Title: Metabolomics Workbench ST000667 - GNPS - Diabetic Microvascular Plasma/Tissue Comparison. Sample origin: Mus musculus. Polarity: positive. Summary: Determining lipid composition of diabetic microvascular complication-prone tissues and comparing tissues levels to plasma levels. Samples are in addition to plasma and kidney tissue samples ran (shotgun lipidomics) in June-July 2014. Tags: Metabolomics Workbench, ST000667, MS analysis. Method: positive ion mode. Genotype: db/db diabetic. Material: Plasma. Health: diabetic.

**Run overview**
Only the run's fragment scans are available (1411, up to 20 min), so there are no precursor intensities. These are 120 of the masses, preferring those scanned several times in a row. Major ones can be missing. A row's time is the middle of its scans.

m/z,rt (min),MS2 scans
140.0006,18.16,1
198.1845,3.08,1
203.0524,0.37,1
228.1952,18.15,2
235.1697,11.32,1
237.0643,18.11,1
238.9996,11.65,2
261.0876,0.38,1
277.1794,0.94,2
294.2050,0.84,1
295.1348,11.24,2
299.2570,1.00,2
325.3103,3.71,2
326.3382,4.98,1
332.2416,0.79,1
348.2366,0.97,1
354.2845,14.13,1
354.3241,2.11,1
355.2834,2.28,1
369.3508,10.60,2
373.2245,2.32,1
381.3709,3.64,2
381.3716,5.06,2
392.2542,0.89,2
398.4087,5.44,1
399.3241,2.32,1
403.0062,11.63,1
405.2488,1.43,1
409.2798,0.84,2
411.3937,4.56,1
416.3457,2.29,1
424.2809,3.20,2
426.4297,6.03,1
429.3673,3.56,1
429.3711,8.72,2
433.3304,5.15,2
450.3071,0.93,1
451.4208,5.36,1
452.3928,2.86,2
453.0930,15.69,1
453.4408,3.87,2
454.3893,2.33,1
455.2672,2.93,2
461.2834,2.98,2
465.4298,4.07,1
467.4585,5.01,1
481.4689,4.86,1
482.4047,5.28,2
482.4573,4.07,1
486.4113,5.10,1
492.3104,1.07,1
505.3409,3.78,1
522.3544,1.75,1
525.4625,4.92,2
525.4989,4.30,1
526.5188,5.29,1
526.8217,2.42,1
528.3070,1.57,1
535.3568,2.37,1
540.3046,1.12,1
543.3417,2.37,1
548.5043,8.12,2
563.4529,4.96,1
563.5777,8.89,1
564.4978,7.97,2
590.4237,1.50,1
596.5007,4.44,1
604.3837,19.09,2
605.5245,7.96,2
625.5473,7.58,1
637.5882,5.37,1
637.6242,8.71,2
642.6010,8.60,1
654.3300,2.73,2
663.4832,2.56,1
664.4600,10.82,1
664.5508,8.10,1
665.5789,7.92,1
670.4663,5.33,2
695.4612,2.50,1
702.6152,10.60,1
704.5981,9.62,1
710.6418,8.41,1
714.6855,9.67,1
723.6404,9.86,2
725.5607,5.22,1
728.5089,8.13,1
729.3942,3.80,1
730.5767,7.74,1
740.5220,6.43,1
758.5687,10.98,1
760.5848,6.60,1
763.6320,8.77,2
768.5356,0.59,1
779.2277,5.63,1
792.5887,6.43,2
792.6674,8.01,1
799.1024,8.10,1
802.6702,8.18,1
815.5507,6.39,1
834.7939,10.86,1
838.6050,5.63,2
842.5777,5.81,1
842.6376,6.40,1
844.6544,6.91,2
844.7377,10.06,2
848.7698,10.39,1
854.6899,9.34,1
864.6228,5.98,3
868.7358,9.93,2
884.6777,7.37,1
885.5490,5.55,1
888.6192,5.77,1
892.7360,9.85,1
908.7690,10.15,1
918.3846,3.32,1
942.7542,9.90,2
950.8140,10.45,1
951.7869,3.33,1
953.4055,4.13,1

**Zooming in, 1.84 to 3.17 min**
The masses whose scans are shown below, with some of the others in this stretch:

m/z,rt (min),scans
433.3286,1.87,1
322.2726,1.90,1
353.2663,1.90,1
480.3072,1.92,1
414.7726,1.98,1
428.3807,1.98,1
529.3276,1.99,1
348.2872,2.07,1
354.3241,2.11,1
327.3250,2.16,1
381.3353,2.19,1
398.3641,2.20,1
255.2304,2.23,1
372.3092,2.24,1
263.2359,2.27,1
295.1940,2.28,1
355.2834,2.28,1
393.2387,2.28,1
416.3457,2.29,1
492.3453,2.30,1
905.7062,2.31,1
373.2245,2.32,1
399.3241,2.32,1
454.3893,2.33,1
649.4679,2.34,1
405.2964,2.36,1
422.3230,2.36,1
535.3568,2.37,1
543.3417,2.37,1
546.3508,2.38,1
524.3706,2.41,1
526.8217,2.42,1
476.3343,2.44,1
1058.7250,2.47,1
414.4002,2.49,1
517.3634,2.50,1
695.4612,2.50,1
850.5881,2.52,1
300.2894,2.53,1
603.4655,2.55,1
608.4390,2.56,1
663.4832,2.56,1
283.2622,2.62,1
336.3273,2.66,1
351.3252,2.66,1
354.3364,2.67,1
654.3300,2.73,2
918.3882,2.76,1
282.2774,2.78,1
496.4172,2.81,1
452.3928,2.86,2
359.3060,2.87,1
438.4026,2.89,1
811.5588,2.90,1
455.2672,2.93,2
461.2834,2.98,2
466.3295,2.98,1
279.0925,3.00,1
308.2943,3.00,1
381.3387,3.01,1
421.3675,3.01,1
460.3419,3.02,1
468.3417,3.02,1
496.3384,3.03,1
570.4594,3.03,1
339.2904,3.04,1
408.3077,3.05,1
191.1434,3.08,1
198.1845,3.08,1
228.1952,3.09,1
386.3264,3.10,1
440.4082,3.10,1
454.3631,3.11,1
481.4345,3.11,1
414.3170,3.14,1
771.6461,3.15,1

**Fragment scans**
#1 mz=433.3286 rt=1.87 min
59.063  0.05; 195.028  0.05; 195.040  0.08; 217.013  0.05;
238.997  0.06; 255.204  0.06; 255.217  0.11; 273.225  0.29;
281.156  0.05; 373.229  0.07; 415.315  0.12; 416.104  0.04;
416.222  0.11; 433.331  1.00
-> Tentative composition C27H45O4+.

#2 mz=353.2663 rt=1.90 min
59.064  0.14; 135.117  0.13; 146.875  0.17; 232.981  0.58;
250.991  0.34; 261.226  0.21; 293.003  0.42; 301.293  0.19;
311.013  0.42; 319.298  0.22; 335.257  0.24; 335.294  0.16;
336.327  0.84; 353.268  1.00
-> Tentative composition C21H37O4+. A better scan would help confirm this. Some main peaks are unassigned, so the spectrum may be mixed.

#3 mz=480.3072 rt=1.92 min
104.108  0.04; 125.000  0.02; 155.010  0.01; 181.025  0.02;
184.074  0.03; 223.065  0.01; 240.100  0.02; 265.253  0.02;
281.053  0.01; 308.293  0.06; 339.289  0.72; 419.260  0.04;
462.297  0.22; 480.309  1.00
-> lysophosphatidylethanolamine; LPE 18:1; C23H46NO7P; [M+H]+.
Fragment ions:
  m/z 339.289 C21H39O3+
  m/z 462.297 C23H45NO6P+ (H2O lost)
  m/z 480.309 C23H47NO7P+ precursor

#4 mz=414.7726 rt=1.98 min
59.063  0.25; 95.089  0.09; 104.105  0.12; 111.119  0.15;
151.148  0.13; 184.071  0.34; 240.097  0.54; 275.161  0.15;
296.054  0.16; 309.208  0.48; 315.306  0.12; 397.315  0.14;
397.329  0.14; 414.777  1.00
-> By mass alone: 151.148 C11H19+. Formula: undetermined. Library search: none.

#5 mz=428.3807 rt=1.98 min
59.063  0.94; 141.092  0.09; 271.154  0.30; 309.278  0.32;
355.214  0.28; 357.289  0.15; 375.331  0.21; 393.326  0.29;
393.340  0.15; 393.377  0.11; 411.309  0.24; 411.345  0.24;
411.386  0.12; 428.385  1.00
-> By mass alone: 141.092 C8H13O2+. Formula: undetermined. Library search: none.

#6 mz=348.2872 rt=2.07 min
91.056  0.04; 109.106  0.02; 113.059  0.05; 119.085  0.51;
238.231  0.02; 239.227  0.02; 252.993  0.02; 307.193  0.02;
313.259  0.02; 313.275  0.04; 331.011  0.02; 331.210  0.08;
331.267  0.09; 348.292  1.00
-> The ion is C22H38NO2+.
Fragment ions:
  m/z 91.056 C7H7+
  m/z 113.059 C6H9O2+
  m/z 119.085 C9H11+
  m/z 348.292 C22H38NO2+ precursor

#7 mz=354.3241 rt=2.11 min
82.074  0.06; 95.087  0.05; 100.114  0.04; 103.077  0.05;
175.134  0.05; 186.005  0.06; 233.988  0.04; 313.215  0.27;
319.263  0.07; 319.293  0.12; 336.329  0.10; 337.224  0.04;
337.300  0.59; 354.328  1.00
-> Precursor loses NH3 to 337.300. By mass alone: 95.087 C7H11+. Formula: undetermined. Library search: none.

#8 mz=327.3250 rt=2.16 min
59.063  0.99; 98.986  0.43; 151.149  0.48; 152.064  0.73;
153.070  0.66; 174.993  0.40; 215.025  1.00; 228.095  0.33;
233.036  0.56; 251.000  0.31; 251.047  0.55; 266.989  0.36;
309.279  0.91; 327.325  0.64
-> Tentative composition C21H43O2+.

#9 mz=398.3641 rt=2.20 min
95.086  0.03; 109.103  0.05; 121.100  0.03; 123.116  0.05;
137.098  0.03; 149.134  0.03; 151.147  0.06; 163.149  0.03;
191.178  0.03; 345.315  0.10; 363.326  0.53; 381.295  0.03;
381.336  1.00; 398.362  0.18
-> C24H48NO3+; most likely C24H44O3 as [M+NH4]+. No structure assigned.
Fragment ions:
  m/z 151.147 C11H19+
  m/z 345.315 C24H41O+ (2 H2O + NH3 lost)
  m/z 363.326 C24H43O2+ (H2O + NH3 lost)
  m/z 381.336 C24H45O3+ (NH3 lost)
  m/z 398.362 C24H48NO3+ precursor
Candidates for C24H44O3 [M+NH4]+, with the chance of each:
  O=C1CCCCCCCCCCCCCCCCCCC(=O)OCCCC1 (in silico) (7%)
  something else (93%)

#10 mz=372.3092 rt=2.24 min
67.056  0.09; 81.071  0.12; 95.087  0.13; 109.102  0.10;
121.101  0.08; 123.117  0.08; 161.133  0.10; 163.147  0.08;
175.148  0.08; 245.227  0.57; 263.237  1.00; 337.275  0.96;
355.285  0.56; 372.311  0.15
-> C21H38O4, [M+NH4]+: MG 18:2 or an isomer (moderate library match). Class: monoacylglycerol.
Fragment ions:
  m/z 95.087 C7H11+
  m/z 109.102 C8H13+
  m/z 121.101 C9H13+
  m/z 123.117 C9H15+
  m/z 161.133 C12H17+
  m/z 175.148 C13H19+
  m/z 245.227 C18H29+
  m/z 263.237 C18H31O+
  m/z 337.275 C21H37O3+ (H2O + NH3 lost)
  m/z 372.311 C21H42NO4+ precursor

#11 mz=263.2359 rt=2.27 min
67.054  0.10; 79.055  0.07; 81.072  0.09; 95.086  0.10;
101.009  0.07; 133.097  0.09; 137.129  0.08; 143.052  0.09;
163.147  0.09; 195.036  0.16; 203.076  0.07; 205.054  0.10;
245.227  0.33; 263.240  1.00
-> Tentative composition C18H31O+. This ion alone may not settle the call.

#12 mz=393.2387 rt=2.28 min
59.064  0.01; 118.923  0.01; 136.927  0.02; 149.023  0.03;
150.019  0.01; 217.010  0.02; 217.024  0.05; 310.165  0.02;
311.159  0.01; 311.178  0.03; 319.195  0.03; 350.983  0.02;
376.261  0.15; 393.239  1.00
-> Elutes with scan 10, and together they fit one molecule, C21H38O4, as [M+NH4]+ there and [M+K]+ here. The ion is then C21H38KO4+.

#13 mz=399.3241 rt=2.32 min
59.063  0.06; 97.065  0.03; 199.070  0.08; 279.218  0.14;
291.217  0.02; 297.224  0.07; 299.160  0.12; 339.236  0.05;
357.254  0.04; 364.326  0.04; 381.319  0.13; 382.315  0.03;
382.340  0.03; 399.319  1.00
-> Formula: undetermined. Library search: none.

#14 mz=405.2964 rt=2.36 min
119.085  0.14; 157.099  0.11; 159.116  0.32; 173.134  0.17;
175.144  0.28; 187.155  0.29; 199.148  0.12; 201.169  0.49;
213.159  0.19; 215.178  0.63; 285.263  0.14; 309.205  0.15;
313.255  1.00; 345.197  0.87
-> Tentative composition C25H41O4+. This ion alone may not settle the call.

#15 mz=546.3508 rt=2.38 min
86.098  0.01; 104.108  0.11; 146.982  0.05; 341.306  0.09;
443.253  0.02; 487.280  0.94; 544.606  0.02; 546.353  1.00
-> C26H54NO7P, seen as [M+Na]+: LPC 18:0. Compound class: lysophosphatidylcholine.
Fragment ions:
  m/z 104.108 C5H14NO+
  m/z 146.982 C2H5NaO4P+
  m/z 341.306 C21H41O3+
  m/z 443.253 C21H41NaO6P+
  m/z 487.280 C23H45NaO7P+ (C3H9N lost)
  m/z 546.353 C26H54NNaO7P+ precursor

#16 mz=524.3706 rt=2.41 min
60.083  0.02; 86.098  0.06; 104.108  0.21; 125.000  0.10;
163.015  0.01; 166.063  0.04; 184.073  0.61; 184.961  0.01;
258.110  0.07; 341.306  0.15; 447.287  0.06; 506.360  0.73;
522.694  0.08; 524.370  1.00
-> Elutes with scan 15, and the two masses fit one molecule, C26H54NO7P, as [M+Na]+ there and [M+H]+ here. [M+H]+ of LPC 18:0, C26H54NO7P (rule-based lipid annotation).
Fragment ions:
  m/z 104.108 C5H14NO+
  m/z 125.000 C2H6O4P+
  m/z 166.063 C5H13NO3P+
  m/z 184.073 C5H15NO4P+
  m/z 258.110 C8H21NO6P+
  m/z 341.306 C21H41O3+
  m/z 447.287 C23H44O6P+
  m/z 506.360 C26H53NO6P+ (H2O lost)
  m/z 524.370 C26H55NO7P+ precursor

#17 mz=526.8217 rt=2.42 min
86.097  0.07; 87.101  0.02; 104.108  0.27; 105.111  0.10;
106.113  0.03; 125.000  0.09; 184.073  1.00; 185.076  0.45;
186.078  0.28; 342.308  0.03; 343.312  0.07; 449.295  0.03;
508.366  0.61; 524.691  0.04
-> By mass alone: 104.108 C5H14NO+, 86.097 C5H12N+. Formula: undetermined. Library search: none.

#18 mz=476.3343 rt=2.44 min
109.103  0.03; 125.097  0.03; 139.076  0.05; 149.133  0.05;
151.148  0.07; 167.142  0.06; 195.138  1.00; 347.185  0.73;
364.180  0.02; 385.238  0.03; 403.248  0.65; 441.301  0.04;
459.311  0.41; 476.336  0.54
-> C28H46NO5+; most likely C28H42O5 as [M+NH4]+. No structure assigned.
Fragment ions:
  m/z 139.076 C8H11O2+
  m/z 149.133 C11H17+
  m/z 151.148 C11H19+
  m/z 195.138 C12H19O2+
  m/z 347.185 C20H27O5+
  m/z 403.248 C24H35O5+ (C4H11N lost)
  m/z 459.311 C28H43O5+ (NH3 lost)
  m/z 476.336 C28H46NO5+ precursor

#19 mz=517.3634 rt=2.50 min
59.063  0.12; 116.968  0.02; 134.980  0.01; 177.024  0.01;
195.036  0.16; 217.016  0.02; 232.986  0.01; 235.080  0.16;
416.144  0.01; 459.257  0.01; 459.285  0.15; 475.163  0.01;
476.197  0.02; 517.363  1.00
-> Tentative composition C30H49N2O5+. This ion alone may not settle the call.

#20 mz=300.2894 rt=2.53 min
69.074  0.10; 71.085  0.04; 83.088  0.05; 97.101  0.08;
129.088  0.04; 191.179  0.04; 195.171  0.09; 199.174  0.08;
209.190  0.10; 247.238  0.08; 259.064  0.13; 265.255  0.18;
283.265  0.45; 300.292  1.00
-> The ion is C18H38NO2+.
Fragment ions:
  m/z 71.085 C5H11+
  m/z 97.101 C7H13+
  m/z 265.255 C18H33O+ (H2O + NH3 lost)
  m/z 283.265 C18H35O2+ (NH3 lost)
  m/z 300.292 C18H38NO2+ precursor
Candidates for C18H34O2 [M+NH4]+, with the chance of each:
  5-tetradecyloxolan-2-one, CCCCCCCCCCCCCCC1CCC(=O)O1 (47%)
  something else (53%)

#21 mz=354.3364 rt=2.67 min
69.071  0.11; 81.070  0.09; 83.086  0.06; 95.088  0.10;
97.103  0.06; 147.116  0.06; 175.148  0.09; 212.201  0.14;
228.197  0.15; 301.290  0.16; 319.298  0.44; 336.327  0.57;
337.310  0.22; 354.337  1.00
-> The ion is C22H44NO2+.
Fragment ions:
  m/z 69.071 C5H9+
  m/z 81.070 C6H9+
  m/z 83.086 C6H11+
  m/z 97.103 C7H13+
  m/z 175.148 C13H19+
  m/z 212.201 C13H26NO+
  m/z 228.197 C13H26NO2+
  m/z 301.290 C22H37+ (2 H2O + NH3 lost)
  m/z 319.298 C22H39O+ (H2O + NH3 lost)
  m/z 336.327 C22H42NO+ (H2O lost)
  m/z 337.310 C22H41O2+ (NH3 lost)
  m/z 354.337 C22H44NO2+ precursor

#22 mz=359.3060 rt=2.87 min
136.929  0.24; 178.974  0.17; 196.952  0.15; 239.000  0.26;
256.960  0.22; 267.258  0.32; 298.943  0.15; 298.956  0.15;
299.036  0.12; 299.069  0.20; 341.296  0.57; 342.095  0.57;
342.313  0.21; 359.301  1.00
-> Precursor loses H2O to 341.296. Formula: undetermined. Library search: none.

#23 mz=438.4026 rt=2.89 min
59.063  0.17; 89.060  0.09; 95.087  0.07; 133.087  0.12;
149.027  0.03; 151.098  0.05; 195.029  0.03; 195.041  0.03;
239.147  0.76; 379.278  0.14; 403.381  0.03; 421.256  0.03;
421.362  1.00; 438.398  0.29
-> By mass alone: 133.087 C6H13O3+, 95.087 C7H11+, 89.060 C4H9O2+. Formula: undetermined. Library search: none.

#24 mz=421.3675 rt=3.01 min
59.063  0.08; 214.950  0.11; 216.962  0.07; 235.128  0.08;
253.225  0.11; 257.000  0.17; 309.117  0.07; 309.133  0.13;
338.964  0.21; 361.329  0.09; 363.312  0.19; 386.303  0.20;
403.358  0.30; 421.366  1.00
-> Tentative composition C27H49O3+.

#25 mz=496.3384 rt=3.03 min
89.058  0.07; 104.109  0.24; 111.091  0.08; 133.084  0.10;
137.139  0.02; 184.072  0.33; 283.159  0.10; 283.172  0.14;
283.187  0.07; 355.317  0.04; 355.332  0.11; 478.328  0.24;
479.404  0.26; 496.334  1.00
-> Precursor loses H2O to 478.328. Formula: undetermined. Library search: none.

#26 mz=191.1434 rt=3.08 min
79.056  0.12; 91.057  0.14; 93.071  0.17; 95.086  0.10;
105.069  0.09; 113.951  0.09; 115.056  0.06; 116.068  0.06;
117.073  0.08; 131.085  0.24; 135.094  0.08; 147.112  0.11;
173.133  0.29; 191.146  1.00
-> Precursor loses H2O to 173.133. By mass alone: 173.133 C13H17+, 131.085 C10H11+, 95.086 C7H11+. Formula: undetermined. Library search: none.

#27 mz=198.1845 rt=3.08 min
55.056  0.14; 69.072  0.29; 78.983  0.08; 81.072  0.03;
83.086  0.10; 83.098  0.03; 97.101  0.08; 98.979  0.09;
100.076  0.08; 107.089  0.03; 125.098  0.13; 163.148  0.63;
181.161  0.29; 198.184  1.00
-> Precursor loses H2O + NH3 to 163.148. By mass alone: 97.101 C7H13+, 83.086 C6H11+. Formula: undetermined. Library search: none.

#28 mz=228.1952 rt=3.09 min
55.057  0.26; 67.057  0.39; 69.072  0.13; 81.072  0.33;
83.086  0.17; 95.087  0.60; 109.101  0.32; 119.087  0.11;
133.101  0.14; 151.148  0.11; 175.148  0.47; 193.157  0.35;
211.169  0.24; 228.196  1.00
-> The ion is C13H26NO2+.
Fragment ions:
  m/z 83.086 C6H11+
  m/z 95.087 C7H11+
  m/z 109.101 C8H13+
  m/z 119.087 C9H11+
  m/z 133.101 C10H13+
  m/z 151.148 C11H19+ (C2H7NO2 lost)
  m/z 175.148 C13H19+ (2 H2O + NH3 lost)
  m/z 211.169 C13H23O2+ (NH3 lost)
  m/z 228.196 C13H26NO2+ precursor

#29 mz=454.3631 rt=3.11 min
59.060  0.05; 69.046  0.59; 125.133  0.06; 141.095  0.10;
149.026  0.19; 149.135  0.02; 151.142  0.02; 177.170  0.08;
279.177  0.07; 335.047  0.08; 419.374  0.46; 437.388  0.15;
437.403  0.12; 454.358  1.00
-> By mass alone: 125.133 C9H17+, 59.060 C2H7N2+. Formula: undetermined. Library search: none.

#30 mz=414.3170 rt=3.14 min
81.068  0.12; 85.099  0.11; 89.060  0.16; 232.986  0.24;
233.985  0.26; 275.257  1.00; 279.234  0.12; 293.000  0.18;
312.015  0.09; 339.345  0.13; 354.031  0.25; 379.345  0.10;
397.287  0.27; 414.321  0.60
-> By mass alone: 89.060 C4H9O2+. Formula: undetermined. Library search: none.

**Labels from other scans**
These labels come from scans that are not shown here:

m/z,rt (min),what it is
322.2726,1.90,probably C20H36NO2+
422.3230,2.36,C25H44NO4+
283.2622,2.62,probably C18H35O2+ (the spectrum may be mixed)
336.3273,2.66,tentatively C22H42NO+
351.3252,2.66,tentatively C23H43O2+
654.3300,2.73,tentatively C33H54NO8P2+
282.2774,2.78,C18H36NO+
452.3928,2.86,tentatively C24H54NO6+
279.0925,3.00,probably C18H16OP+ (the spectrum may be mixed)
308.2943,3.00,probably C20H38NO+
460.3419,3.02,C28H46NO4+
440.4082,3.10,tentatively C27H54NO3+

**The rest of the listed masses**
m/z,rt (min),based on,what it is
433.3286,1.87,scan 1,tentatively C27H45O4+
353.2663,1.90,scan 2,tentatively C21H37O4+ (the spectrum may be mixed)
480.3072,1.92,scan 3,"LPE 18:1, C23H46NO7P [M+H]+"
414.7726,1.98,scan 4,no label
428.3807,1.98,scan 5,no label
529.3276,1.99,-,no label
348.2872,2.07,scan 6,C22H38NO2+
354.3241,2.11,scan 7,no label
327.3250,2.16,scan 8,tentatively C21H43O2+
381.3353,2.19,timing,probably [M+H]+ of the molecule that gives 398.3641 (C24H44O3)
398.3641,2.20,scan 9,probably C24H44O3 [M+NH4]+
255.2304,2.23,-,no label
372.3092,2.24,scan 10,"tentatively MG 18:2 or an isomer, C21H38O4 [M+NH4]+"
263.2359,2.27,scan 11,tentatively C18H31O+
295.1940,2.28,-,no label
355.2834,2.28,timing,probably [M+H]+ of the molecule that gives 372.3092 (tentatively MG 18:2 or an isomer)
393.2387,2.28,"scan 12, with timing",probably [M+K]+ of the molecule that gives 372.3092 (tentatively MG 18:2 or an isomer)
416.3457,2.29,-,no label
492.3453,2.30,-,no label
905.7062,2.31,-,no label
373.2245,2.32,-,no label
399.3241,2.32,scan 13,no label
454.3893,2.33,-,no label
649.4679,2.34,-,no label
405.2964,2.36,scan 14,tentatively C25H41O4+
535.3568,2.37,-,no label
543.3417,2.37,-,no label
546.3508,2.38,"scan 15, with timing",probably [M+Na]+ of the molecule that gives 524.3706 (LPC 18:0)
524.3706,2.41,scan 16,"LPC 18:0, C26H54NO7P [M+H]+"
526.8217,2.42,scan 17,no label
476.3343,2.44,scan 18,probably C28H42O5 [M+NH4]+
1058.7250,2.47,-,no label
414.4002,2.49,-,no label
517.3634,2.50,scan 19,tentatively C30H49N2O5+
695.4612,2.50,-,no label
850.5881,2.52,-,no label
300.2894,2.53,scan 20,C18H38NO2+
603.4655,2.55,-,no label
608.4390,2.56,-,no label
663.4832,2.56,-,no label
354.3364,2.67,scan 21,C22H44NO2+
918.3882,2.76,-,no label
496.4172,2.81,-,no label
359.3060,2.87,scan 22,no label
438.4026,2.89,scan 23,no label
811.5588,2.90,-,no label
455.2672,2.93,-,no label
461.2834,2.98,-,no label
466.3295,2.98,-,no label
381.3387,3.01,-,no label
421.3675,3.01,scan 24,tentatively C27H49O3+
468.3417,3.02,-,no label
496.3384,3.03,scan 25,no label
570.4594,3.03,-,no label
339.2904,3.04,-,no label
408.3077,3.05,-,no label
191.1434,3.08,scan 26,no label
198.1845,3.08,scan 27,no label
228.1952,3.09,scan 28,C13H26NO2+
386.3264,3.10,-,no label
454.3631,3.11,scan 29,no label
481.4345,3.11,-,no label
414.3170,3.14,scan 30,no label
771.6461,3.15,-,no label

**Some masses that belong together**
- At 2.20 min, 2 masses probably come from one molecule, C24H44O3: 398.3641 [M+NH4]+ and 381.3353 [M+H]+.
- At 2.24 min, 3 masses probably come from one molecule, tentatively MG 18:2 or an isomer (C21H38O4): 372.3092 [M+NH4]+, 355.2834 [M+H]+ and 393.2387 [M+K]+.
- At 2.41 min, 2 masses probably come from one molecule, LPC 18:0 (C26H54NO7P): 524.3706 [M+H]+ and 546.3508 [M+Na]+.